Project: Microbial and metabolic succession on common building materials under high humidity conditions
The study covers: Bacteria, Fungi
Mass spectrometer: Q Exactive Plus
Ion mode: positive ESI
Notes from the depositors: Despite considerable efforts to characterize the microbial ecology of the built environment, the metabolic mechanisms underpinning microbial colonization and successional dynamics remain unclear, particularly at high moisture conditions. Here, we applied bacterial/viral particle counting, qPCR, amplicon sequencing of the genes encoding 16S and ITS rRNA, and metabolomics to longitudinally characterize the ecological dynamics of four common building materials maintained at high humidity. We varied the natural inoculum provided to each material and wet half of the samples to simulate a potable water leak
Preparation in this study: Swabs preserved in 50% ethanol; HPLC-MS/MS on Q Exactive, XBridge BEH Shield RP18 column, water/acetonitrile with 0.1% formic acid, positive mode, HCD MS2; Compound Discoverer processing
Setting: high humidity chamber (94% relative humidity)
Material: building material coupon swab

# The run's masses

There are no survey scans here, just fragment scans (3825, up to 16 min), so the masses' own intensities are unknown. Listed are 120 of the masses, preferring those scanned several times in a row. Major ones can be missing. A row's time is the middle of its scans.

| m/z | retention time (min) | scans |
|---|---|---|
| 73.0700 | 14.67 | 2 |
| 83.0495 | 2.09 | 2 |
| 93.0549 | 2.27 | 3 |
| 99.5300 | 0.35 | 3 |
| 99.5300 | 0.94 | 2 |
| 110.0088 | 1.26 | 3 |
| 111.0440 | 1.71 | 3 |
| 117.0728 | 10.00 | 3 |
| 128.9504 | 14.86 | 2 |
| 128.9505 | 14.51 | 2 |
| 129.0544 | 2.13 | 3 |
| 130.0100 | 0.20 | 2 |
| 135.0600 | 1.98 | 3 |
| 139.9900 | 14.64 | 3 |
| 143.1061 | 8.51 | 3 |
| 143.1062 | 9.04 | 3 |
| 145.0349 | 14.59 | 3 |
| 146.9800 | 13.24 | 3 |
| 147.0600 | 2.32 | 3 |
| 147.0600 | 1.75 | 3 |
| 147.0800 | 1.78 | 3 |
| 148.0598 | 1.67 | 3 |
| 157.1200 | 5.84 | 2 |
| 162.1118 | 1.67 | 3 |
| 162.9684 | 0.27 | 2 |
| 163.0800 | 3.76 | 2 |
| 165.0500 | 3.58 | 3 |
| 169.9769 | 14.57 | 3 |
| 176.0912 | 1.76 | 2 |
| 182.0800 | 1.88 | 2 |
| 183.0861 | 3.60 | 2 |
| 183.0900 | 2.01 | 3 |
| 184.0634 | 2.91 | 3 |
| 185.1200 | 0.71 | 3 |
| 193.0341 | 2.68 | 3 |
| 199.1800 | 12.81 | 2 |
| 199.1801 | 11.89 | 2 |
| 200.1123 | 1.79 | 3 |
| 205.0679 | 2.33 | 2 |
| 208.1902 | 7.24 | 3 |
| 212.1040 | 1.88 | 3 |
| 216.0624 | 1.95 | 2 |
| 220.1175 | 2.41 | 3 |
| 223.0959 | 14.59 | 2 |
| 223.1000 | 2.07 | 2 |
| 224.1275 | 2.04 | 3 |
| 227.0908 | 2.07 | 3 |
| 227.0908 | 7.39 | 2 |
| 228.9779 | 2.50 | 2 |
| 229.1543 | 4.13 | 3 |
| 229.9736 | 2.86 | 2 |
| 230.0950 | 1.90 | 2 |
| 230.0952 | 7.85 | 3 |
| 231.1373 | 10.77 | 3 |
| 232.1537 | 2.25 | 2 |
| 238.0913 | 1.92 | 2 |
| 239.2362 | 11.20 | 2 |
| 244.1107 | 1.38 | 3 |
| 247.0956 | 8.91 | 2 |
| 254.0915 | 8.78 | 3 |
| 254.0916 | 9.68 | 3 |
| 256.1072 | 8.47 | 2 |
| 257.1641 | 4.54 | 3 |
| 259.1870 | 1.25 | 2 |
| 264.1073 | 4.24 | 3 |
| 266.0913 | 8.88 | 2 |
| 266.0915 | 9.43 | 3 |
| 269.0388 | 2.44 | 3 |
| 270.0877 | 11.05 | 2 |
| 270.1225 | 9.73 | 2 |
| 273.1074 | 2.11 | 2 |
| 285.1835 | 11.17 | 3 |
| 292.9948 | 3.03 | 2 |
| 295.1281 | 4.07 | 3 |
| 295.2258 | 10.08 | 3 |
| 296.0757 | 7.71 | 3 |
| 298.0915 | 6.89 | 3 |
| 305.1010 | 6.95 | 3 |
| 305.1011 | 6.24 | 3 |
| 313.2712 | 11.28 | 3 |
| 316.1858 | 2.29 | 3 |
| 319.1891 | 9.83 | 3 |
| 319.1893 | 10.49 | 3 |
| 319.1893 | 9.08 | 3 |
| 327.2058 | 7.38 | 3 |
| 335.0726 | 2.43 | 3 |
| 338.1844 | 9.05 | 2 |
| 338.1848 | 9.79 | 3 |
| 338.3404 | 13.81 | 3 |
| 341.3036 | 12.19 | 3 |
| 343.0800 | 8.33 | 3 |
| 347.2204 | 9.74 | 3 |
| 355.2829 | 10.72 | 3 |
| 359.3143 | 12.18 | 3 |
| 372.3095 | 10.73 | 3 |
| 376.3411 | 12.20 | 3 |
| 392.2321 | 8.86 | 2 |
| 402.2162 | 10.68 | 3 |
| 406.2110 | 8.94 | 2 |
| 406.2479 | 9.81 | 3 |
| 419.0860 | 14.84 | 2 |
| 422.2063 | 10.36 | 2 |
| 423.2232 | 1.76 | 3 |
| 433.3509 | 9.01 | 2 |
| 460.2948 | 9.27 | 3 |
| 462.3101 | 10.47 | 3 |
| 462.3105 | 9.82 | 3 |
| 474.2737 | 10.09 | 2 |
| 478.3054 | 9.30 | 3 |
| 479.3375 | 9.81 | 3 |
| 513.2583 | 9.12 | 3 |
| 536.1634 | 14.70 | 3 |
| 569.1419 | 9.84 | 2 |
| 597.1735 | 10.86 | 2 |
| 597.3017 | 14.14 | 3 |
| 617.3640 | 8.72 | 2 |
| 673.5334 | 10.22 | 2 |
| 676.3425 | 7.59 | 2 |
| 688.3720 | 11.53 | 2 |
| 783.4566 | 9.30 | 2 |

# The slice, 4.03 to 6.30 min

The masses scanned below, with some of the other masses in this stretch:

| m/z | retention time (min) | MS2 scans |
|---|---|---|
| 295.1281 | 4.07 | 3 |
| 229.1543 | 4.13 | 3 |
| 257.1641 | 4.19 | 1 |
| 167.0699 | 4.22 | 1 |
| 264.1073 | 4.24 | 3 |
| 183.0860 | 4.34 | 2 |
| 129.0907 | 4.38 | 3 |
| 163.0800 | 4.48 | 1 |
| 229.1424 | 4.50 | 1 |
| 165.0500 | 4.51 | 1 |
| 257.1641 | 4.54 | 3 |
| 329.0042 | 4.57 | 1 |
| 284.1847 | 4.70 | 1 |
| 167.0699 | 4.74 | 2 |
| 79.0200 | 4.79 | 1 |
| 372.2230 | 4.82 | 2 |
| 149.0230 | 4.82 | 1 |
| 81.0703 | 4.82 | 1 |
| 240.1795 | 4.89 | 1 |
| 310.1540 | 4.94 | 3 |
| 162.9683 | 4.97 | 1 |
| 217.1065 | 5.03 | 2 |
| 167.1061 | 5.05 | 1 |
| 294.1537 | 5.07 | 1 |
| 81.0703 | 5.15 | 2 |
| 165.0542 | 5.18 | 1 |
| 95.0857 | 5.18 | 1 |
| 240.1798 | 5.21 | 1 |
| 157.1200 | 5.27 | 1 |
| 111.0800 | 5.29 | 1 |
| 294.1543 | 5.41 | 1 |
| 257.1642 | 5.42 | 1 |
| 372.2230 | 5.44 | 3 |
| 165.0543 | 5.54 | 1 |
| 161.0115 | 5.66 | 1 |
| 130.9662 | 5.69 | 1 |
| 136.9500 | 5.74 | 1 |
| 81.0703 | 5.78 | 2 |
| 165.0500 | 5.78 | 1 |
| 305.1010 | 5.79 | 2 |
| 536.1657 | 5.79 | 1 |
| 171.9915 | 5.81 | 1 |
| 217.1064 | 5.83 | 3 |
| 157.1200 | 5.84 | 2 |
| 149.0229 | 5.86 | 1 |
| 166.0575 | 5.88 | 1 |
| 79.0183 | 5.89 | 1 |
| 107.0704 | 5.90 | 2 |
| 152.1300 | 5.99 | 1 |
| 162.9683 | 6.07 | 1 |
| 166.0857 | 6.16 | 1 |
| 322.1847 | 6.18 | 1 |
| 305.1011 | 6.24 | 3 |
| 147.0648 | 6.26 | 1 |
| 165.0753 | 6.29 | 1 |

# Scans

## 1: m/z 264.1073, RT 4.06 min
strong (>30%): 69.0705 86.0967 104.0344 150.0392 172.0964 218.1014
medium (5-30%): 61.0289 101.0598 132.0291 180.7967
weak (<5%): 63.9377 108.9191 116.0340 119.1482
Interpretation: C10H18NO7+; most likely C10H17NO7 as [M+H]+. No structure assigned. (p = 1.00). Likely class: Carboxylic acids and derivatives.
Possible structures for C10H17NO7 [M+H]+ (probability): CCC(C)C(NC(=O)C(O)C(O)C(=O)O)C(=O)O (in silico): 0.19; not listed: 0.81
Peak assignments: m/z 218.1014 C9H16NO5+ (loss of CH2O2); m/z 172.0964 C8H14NO3+ (loss of C2H4O4); m/z 150.0392 C4H8NO5+ (loss of C6H10O2); m/z 132.0291 C4H6NO4+ (loss of C6H12O3); m/z 116.0340 C4H6NO3+ (loss of C6H12O4); m/z 104.0344 C3H6NO3+ (loss of C7H12O4); m/z 101.0598 C5H9O2+ (loss of C5H9NO5); m/z 86.0967 C5H12N+ (loss of C5H6O7); m/z 69.0705 C5H9+ (loss of C5H9NO7); m/z 61.0289 C2H5O2+

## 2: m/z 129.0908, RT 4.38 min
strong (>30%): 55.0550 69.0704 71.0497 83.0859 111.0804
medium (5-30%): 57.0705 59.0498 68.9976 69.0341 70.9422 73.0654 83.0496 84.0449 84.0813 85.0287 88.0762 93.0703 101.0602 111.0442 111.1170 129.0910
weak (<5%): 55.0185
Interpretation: C7H13O2+; most likely C7H12O2 as [M+H]+. No structure assigned. (p = 0.92).
Peak assignments: m/z 129.0910 precursor; m/z 111.0804 C7H11O+ (loss of H2O); m/z 101.0602 C5H9O2+ (loss of C2H4); m/z 93.0703 C7H9+ (loss of 2 H2O); m/z 85.0287 C4H5O2+ (loss of C3H8); m/z 83.0859 C6H11+ (loss of CH2O2); m/z 83.0496 C5H7O+ (loss of C2H6O); m/z 73.0654 C4H9O+ (loss of C3H4O); m/z 71.0497 C4H7O+ (loss of C3H6O); m/z 69.0704 C5H9+ (loss of C2H4O2); m/z 69.0341 C4H5O+ (loss of C3H8O); m/z 59.0498 C3H7O+ (loss of C4H6O); m/z 57.0705 C4H9+ (loss of C3H4O2); m/z 55.0550 C4H7+ (loss of C3H6O2); m/z 55.0185 C3H3O+ (loss of C4H10O)

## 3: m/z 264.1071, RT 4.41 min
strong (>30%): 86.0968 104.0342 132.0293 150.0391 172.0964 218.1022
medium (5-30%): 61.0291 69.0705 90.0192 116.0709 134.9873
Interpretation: C10H18NO7+; most likely C10H17NO7 as [M+H]+. No structure assigned. (p = 1.00).
Possible structures for C10H17NO7 [M+H]+ (probability): CCC(C)C(NC(=O)C(O)C(O)C(=O)O)C(=O)O (in silico): 0.19; not listed: 0.81
Peak assignments: m/z 218.1022 C9H16NO5+ (loss of CH2O2); m/z 172.0964 C8H14NO3+ (loss of C2H4O4); m/z 150.0391 C4H8NO5+ (loss of C6H10O2); m/z 132.0293 C4H6NO4+ (loss of C6H12O3); m/z 116.0709 C5H10NO2+ (loss of C5H8O5); m/z 104.0342 C3H6NO3+ (loss of C7H12O4); m/z 90.0192 C2H4NO3+ (loss of C8H14O4); m/z 86.0968 C5H12N+ (loss of C5H6O7); m/z 69.0705 C5H9+ (loss of C5H9NO7); m/z 61.0291 C2H5O2+

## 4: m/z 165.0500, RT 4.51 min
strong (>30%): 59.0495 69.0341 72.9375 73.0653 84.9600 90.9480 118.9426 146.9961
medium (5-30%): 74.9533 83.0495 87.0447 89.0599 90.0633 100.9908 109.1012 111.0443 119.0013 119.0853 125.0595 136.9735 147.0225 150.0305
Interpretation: Low-mass fragments fit 87.0447 C4H7O2+.

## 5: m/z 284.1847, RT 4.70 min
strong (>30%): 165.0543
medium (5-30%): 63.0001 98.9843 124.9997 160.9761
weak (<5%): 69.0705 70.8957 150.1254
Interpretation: Tentative composition C15H26NO4+. Some main peaks are unassigned, so the spectrum may be mixed.

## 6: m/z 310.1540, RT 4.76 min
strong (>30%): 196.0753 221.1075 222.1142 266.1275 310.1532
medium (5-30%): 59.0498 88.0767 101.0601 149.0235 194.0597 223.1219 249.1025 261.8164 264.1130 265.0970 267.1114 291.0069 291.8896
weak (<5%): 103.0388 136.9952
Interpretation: The ion is C18H20N3O2+. (p = 0.99).
Peak assignments: m/z 310.1532 precursor; m/z 266.1275 C16H16N3O+ (loss of C2H4O); m/z 265.0970 C16H13N2O2+ (loss of C2H7N); m/z 264.1130 C16H14N3O+ (loss of C2H6O); m/z 249.1025 C16H13N2O+ (loss of C2H7NO); m/z 223.1219 C15H15N2+ (loss of C3H5NO2); m/z 222.1142 C15H14N2+•; m/z 221.1075 C15H13N2+ (loss of C3H7NO2); m/z 196.0753 C13H10NO+ (loss of C5H10N2O); m/z 194.0597 C13H8NO+ (loss of C5H12N2O); m/z 101.0601 C5H9O2+; m/z 59.0498 C3H7O+

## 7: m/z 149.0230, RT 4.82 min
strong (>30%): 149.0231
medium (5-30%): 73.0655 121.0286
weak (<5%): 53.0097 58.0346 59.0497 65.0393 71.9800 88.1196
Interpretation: The ion is C8H5O3+. (p = 1.00).
Peak assignments: m/z 149.0231 precursor; m/z 121.0286 C7H5O2+ (loss of CO); m/z 65.0393 C5H5+ (loss of C3O3)

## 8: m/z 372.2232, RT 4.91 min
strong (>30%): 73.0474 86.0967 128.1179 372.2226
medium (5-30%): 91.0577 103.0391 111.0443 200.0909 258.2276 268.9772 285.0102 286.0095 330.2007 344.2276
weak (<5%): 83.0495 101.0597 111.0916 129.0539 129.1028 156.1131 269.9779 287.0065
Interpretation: Tentative composition C16H30N5O5+. (p = 0.61).
Peak assignments: m/z 372.2226 precursor; m/z 344.2276 C15H30N5O4+ (loss of CO); m/z 258.2276 C12H28N5O+ (loss of C4H2O4); m/z 200.0909 C9H14NO4+ (loss of C7H16N4O); m/z 156.1131 C7H14N3O+; m/z 129.1028 C6H13N2O+; m/z 129.0539 C6H9O3+; m/z 128.1179 C6H14N3+; m/z 111.0916 C6H11N2+; m/z 111.0443 C6H7O2+; m/z 103.0391 C4H7O3+; m/z 101.0597 C5H9O2+; m/z 86.0967 C5H12N+; m/z 83.0495 C5H7O+

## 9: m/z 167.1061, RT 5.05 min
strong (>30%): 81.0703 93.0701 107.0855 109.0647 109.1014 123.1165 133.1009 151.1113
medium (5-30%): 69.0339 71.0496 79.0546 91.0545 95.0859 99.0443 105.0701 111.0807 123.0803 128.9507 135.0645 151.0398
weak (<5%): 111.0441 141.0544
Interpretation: C10H15O2+; most likely C10H14O2 as [M+H]+. No structure assigned. (p = 0.76).
Possible structures for C10H14O2 [M+H]+ (probability): Nepetalactone, CC1=COC(=O)C2C(C)CCC12: 0.07; Wine lactone, CC1=CC2OC(=O)C(C)C2CC1: 0.04; not listed: 0.89
Peak assignments: m/z 123.1165 C9H15+ (loss of CO2); m/z 123.0803 C8H11O+ (loss of C2H4O); m/z 111.0807 C7H11O+ (loss of C3H4O); m/z 111.0441 C6H7O2+ (loss of C4H8); m/z 109.1014 C8H13+ (loss of C2H2O2); m/z 109.0647 C7H9O+ (loss of C3H6O); m/z 107.0855 C8H11+ (loss of C2H4O2); m/z 105.0701 C8H9+ (loss of C2H6O2); m/z 99.0443 C5H7O2+ (loss of C5H8); m/z 95.0859 C7H11+ (loss of C3H4O2); m/z 93.0701 C7H9+ (loss of C3H6O2); m/z 91.0545 C7H7+ (loss of C3H8O2); m/z 81.0703 C6H9+ (loss of C4H6O2); m/z 79.0546 C6H7+ (loss of C4H8O2); m/z 71.0496 C4H7O+ (loss of C6H8O); m/z 69.0339 C4H5O+ (loss of C6H10O)

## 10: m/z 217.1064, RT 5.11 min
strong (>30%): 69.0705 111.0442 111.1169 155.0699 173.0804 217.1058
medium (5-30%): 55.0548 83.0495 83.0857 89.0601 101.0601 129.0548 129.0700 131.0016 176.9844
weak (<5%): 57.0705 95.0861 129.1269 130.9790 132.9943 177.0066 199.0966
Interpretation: C10H17O5+; most likely C10H16O5 as [M+H]+. No structure assigned. (p = 0.88).
Peak assignments: m/z 217.1058 precursor; m/z 199.0966 C10H15O4+ (loss of H2O); m/z 173.0804 C8H13O4+ (loss of C2H4O); m/z 155.0699 C8H11O3+ (loss of C2H6O2); m/z 129.1269 C8H17O+ (loss of C2O4); m/z 129.0548 C6H9O3+ (loss of C4H8O2); m/z 111.1169 C8H15+ (loss of C2H2O5); m/z 111.0442 C6H7O2+ (loss of C4H10O3); m/z 101.0601 C5H9O2+ (loss of C5H8O3); m/z 89.0601 C4H9O2+ (loss of C6H8O3); m/z 83.0857 C6H11+ (loss of C4H6O5); m/z 83.0495 C5H7O+ (loss of C5H10O4); m/z 69.0705 C5H9+ (loss of C5H8O5); m/z 57.0705 C4H9+ (loss of C6H8O5); m/z 55.0548 C4H7+ (loss of C6H10O5)

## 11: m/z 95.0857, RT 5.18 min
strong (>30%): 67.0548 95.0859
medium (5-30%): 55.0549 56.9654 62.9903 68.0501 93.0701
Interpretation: The ion is C7H11+. (p = 0.90).
Peak assignments: m/z 95.0859 precursor; m/z 67.0548 C5H7+ (loss of C2H4); m/z 55.0549 C4H7+ (loss of C3H4)

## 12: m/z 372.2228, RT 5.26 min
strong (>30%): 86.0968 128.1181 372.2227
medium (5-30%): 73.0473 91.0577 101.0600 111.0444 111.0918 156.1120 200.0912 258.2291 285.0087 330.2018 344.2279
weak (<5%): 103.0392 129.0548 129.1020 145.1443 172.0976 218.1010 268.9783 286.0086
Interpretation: Tentative composition C16H30N5O5+. (p = 0.61).
Peak assignments: m/z 372.2227 precursor; m/z 344.2279 C15H30N5O4+ (loss of CO); m/z 330.2018 C15H28N3O5+ (loss of CH2N2); m/z 258.2291 C12H28N5O+ (loss of C4H2O4); m/z 200.0912 C9H14NO4+ (loss of C7H16N4O); m/z 145.1443 C6H17N4+; m/z 129.1020 C6H13N2O+; m/z 129.0548 C6H9O3+; m/z 128.1181 C6H14N3+; m/z 111.0918 C6H11N2+; m/z 111.0444 C6H7O2+; m/z 103.0392 C4H7O3+; m/z 101.0600 C5H9O2+; m/z 86.0968 C5H12N+

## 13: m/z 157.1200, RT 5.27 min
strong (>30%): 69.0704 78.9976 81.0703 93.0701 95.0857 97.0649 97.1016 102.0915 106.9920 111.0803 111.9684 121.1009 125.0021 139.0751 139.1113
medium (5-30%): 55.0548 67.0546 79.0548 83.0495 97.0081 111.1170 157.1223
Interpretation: The ion is C9H17O2+. (p = 0.92).
Peak assignments: m/z 157.1223 precursor; m/z 139.1113 C9H15O+ (loss of H2O); m/z 121.1009 C9H13+ (loss of 2 H2O); m/z 111.1170 C8H15+ (loss of CH2O2); m/z 111.0803 C7H11O+ (loss of C2H6O); m/z 97.1016 C7H13+ (loss of C2H4O2); m/z 97.0649 C6H9O+ (loss of C3H8O); m/z 95.0857 C7H11+ (loss of C2H6O2); m/z 93.0701 C7H9+; m/z 83.0495 C5H7O+ (loss of C4H10O); m/z 81.0703 C6H9+ (loss of C3H8O2); m/z 79.0548 C6H7+; m/z 69.0704 C5H9+ (loss of C4H8O2); m/z 67.0546 C5H7+ (loss of C4H10O2); m/z 55.0548 C4H7+ (loss of C5H10O2)

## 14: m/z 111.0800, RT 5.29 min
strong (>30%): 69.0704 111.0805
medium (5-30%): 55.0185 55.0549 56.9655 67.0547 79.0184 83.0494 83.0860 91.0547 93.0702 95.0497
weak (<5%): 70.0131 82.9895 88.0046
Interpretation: The ion is C7H11O+. (p = 0.99).
Peak assignments: m/z 111.0805 precursor; m/z 95.0497 C6H7O+ (loss of CH4); m/z 93.0702 C7H9+ (loss of H2O); m/z 83.0860 C6H11+ (loss of CO); m/z 83.0494 C5H7O+ (loss of C2H4); m/z 69.0704 C5H9+ (loss of C2H2O); m/z 67.0547 C5H7+ (loss of C2H4O); m/z 55.0549 C4H7+ (loss of C3H4O); m/z 55.0185 C3H3O+ (loss of C4H8)

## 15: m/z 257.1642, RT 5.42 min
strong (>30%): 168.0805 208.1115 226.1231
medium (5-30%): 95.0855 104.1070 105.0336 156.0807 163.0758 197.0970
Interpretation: C16H21N2O+; most likely C16H20N2O as [M+H]+. No structure assigned. (p = 0.91).
Possible structures for C16H20N2O [M+H]+ (probability): Chanoclavine-I, CNC1Cc2c[nH]c3cccc(c23)C1C=C(C)CO: 0.26; Paliclavine, C=C(C)C(O)C1c2cccc3[nH]cc(c23)CC1NC: 0.04; COC1CCC2c3cccc4[nH]cc(c34)CC2N1C: 0.03; not listed: 0.67
Peak assignments: m/z 226.1231 C15H16NO+ (loss of CH5N); m/z 208.1115 C15H14N+; m/z 197.0970 C14H13O+ (loss of C2H8N2); m/z 168.0805 C12H10N+ (loss of C4H11NO); m/z 156.0807 C11H10N+ (loss of C5H11NO); m/z 105.0336 C7H5O+ (loss of C9H16N2); m/z 104.1070 C5H14NO+ (loss of C11H7N); m/z 95.0855 C7H11+ (loss of C9H10N2O)

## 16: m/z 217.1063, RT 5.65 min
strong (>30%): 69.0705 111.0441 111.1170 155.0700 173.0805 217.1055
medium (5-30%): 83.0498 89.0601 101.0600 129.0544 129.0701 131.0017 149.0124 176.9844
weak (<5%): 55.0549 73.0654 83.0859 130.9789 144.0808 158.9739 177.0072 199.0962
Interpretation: C10H17O5+; most likely C10H16O5 as [M+H]+. No structure assigned. (p = 0.88).
Peak assignments: m/z 217.1055 precursor; m/z 173.0805 C8H13O4+ (loss of C2H4O); m/z 155.0700 C8H11O3+ (loss of C2H6O2); m/z 129.0544 C6H9O3+ (loss of C4H8O2); m/z 111.1170 C8H15+ (loss of C2H2O5); m/z 111.0441 C6H7O2+ (loss of C4H10O3); m/z 101.0600 C5H9O2+ (loss of C5H8O3); m/z 89.0601 C4H9O2+ (loss of C6H8O3); m/z 83.0859 C6H11+ (loss of C4H6O5); m/z 83.0498 C5H7O+ (loss of C5H10O4); m/z 73.0654 C4H9O+ (loss of C6H8O4); m/z 69.0705 C5H9+ (loss of C5H8O5); m/z 55.0549 C4H7+ (loss of C6H10O5)

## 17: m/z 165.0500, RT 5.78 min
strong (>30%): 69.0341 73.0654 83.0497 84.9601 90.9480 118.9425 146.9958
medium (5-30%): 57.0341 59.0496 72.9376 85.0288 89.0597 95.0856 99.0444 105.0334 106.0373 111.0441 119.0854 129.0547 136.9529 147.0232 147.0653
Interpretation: Low-mass fragments fit 99.0444 C5H7O2+.

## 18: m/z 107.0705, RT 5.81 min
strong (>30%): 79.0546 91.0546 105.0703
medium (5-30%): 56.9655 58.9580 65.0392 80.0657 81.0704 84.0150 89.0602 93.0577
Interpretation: The ion is C4H11O3+. Some main peaks are unassigned, so the spectrum may be mixed.

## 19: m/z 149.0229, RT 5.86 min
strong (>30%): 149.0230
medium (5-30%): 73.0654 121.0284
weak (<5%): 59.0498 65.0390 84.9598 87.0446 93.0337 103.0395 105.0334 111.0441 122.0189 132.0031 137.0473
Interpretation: The ion is C8H5O3+. May be an in-source fragment. (p = 1.00).
Peak assignments: m/z 149.0230 precursor; m/z 121.0284 C7H5O2+ (loss of CO); m/z 105.0334 C7H5O+ (loss of CO2); m/z 93.0337 C6H5O+ (loss of C2O2); m/z 65.0390 C5H5+ (loss of C3O3)

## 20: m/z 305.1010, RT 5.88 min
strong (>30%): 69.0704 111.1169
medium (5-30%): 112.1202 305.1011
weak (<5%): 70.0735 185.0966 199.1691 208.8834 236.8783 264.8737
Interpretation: Low-mass fragments fit 111.1169 C8H15+, 69.0704 C5H9+. Candidate ion formulas, none certain: C16H17O6+ 0.93. Top candidate: [M+H]+ of C16H16O6.

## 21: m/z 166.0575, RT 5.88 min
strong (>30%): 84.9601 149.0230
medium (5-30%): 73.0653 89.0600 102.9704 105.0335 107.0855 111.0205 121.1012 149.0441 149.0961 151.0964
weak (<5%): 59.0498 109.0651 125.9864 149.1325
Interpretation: Low-mass fragments fit 89.0600 C4H9O2+, 73.0653 C4H9O+.

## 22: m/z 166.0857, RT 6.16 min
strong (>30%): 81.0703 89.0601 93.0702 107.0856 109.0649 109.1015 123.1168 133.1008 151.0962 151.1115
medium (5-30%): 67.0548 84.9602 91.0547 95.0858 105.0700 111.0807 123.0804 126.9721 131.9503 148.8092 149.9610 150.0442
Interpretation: The ion is C9H12NO2+. (p = 0.99).
Peak assignments: m/z 123.0804 C8H11O+ (loss of HNCO); m/z 111.0807 C7H11O+ (loss of C2HNO); m/z 109.0649 C7H9O+ (loss of C2H3NO); m/z 107.0856 C8H11+ (loss of CHNO2); m/z 105.0700 C8H9+ (loss of CH3NO2); m/z 95.0858 C7H11+ (loss of C2HNO2); m/z 93.0702 C7H9+ (loss of C2H3NO2); m/z 91.0547 C7H7+ (loss of C2H5NO2); m/z 81.0703 C6H9+ (loss of C3H3NO2); m/z 67.0548 C5H7+ (loss of C4H5NO2)

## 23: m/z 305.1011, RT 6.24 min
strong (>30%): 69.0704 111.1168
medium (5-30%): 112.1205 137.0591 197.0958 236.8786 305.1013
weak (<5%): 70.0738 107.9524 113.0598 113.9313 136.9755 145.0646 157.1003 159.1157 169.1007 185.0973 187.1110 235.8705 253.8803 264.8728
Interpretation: C16H17O6+; most likely C16H16O6 as [M+H]+. No structure assigned.

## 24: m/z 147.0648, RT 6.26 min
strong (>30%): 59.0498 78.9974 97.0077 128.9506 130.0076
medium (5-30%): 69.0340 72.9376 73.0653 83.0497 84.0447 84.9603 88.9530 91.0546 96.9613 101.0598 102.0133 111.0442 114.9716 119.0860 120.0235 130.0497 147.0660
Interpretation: C6H11O4+; most likely C6H10O4 as [M+H]+. No structure assigned. Some main peaks are unassigned, so the spectrum may be mixed.

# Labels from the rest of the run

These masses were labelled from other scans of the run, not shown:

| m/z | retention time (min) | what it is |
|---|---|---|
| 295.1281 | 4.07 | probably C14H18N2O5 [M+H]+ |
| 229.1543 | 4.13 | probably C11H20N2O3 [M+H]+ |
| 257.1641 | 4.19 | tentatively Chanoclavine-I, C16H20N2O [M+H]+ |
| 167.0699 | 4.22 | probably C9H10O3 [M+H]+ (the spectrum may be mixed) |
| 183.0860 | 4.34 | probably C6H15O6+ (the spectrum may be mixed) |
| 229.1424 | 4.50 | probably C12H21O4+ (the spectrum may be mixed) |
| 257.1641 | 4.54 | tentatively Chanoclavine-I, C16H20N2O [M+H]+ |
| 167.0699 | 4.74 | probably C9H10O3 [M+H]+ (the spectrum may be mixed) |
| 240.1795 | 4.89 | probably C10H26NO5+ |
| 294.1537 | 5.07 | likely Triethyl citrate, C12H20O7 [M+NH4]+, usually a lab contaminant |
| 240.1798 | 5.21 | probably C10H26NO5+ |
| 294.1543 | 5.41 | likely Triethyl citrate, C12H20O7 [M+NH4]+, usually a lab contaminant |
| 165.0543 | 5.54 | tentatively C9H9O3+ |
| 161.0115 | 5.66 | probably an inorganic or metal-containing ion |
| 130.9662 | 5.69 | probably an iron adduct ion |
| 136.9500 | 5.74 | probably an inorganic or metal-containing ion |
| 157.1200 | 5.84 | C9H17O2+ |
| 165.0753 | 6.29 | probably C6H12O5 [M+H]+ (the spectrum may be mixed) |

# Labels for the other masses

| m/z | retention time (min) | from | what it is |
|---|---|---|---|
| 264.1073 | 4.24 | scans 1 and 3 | probably C10H17NO7 [M+H]+ |
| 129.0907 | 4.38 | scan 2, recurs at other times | probably C7H12O2 [M+H]+ (perhaps background, or a peak's tail) |
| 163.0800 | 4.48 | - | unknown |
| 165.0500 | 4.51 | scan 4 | unknown |
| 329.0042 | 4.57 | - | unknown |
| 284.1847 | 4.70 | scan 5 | tentatively C15H26NO4+ (the spectrum may be mixed) |
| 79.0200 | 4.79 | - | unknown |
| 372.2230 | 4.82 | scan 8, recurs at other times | tentatively C16H30N5O5+ (perhaps background, or a peak's tail) |
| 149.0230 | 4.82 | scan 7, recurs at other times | C8H5O3+ (perhaps background, or a peak's tail) |
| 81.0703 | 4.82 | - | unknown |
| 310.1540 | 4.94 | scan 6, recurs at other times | C18H20N3O2+ (perhaps background, or a peak's tail) |
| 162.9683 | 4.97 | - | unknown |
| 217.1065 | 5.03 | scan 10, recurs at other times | probably C10H16O5 [M+H]+ (perhaps background, or a peak's tail) |
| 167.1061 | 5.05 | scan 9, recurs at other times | probably C10H14O2 [M+H]+ (perhaps background, or a peak's tail) |
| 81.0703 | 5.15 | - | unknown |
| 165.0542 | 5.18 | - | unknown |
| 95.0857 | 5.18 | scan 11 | C7H11+ |
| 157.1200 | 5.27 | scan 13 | C9H17O2+ |
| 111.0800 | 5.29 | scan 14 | C7H11O+ |
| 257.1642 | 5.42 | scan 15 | probably C16H20N2O [M+H]+ |
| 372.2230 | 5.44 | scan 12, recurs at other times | tentatively C16H30N5O5+ (perhaps background, or a peak's tail) |
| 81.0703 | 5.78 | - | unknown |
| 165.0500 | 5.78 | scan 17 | unknown |
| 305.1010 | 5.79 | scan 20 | unknown |
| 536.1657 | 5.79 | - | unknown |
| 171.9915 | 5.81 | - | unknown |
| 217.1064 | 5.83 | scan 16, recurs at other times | probably C10H16O5 [M+H]+ (perhaps background, or a peak's tail) |
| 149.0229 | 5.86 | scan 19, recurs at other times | C8H5O3+ (perhaps background, or a peak's tail) |
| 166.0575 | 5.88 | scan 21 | unknown |
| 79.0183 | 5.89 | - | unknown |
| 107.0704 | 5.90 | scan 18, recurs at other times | probably C4H11O3+ (the spectrum may be mixed) (perhaps background, or a peak's tail) |
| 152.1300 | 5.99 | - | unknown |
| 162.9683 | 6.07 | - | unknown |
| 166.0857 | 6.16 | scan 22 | C9H12NO2+ |
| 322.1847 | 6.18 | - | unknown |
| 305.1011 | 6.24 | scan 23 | probably C16H16O6 [M+H]+ |
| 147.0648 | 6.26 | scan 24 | probably C6H10O4 [M+H]+ (the spectrum may be mixed) |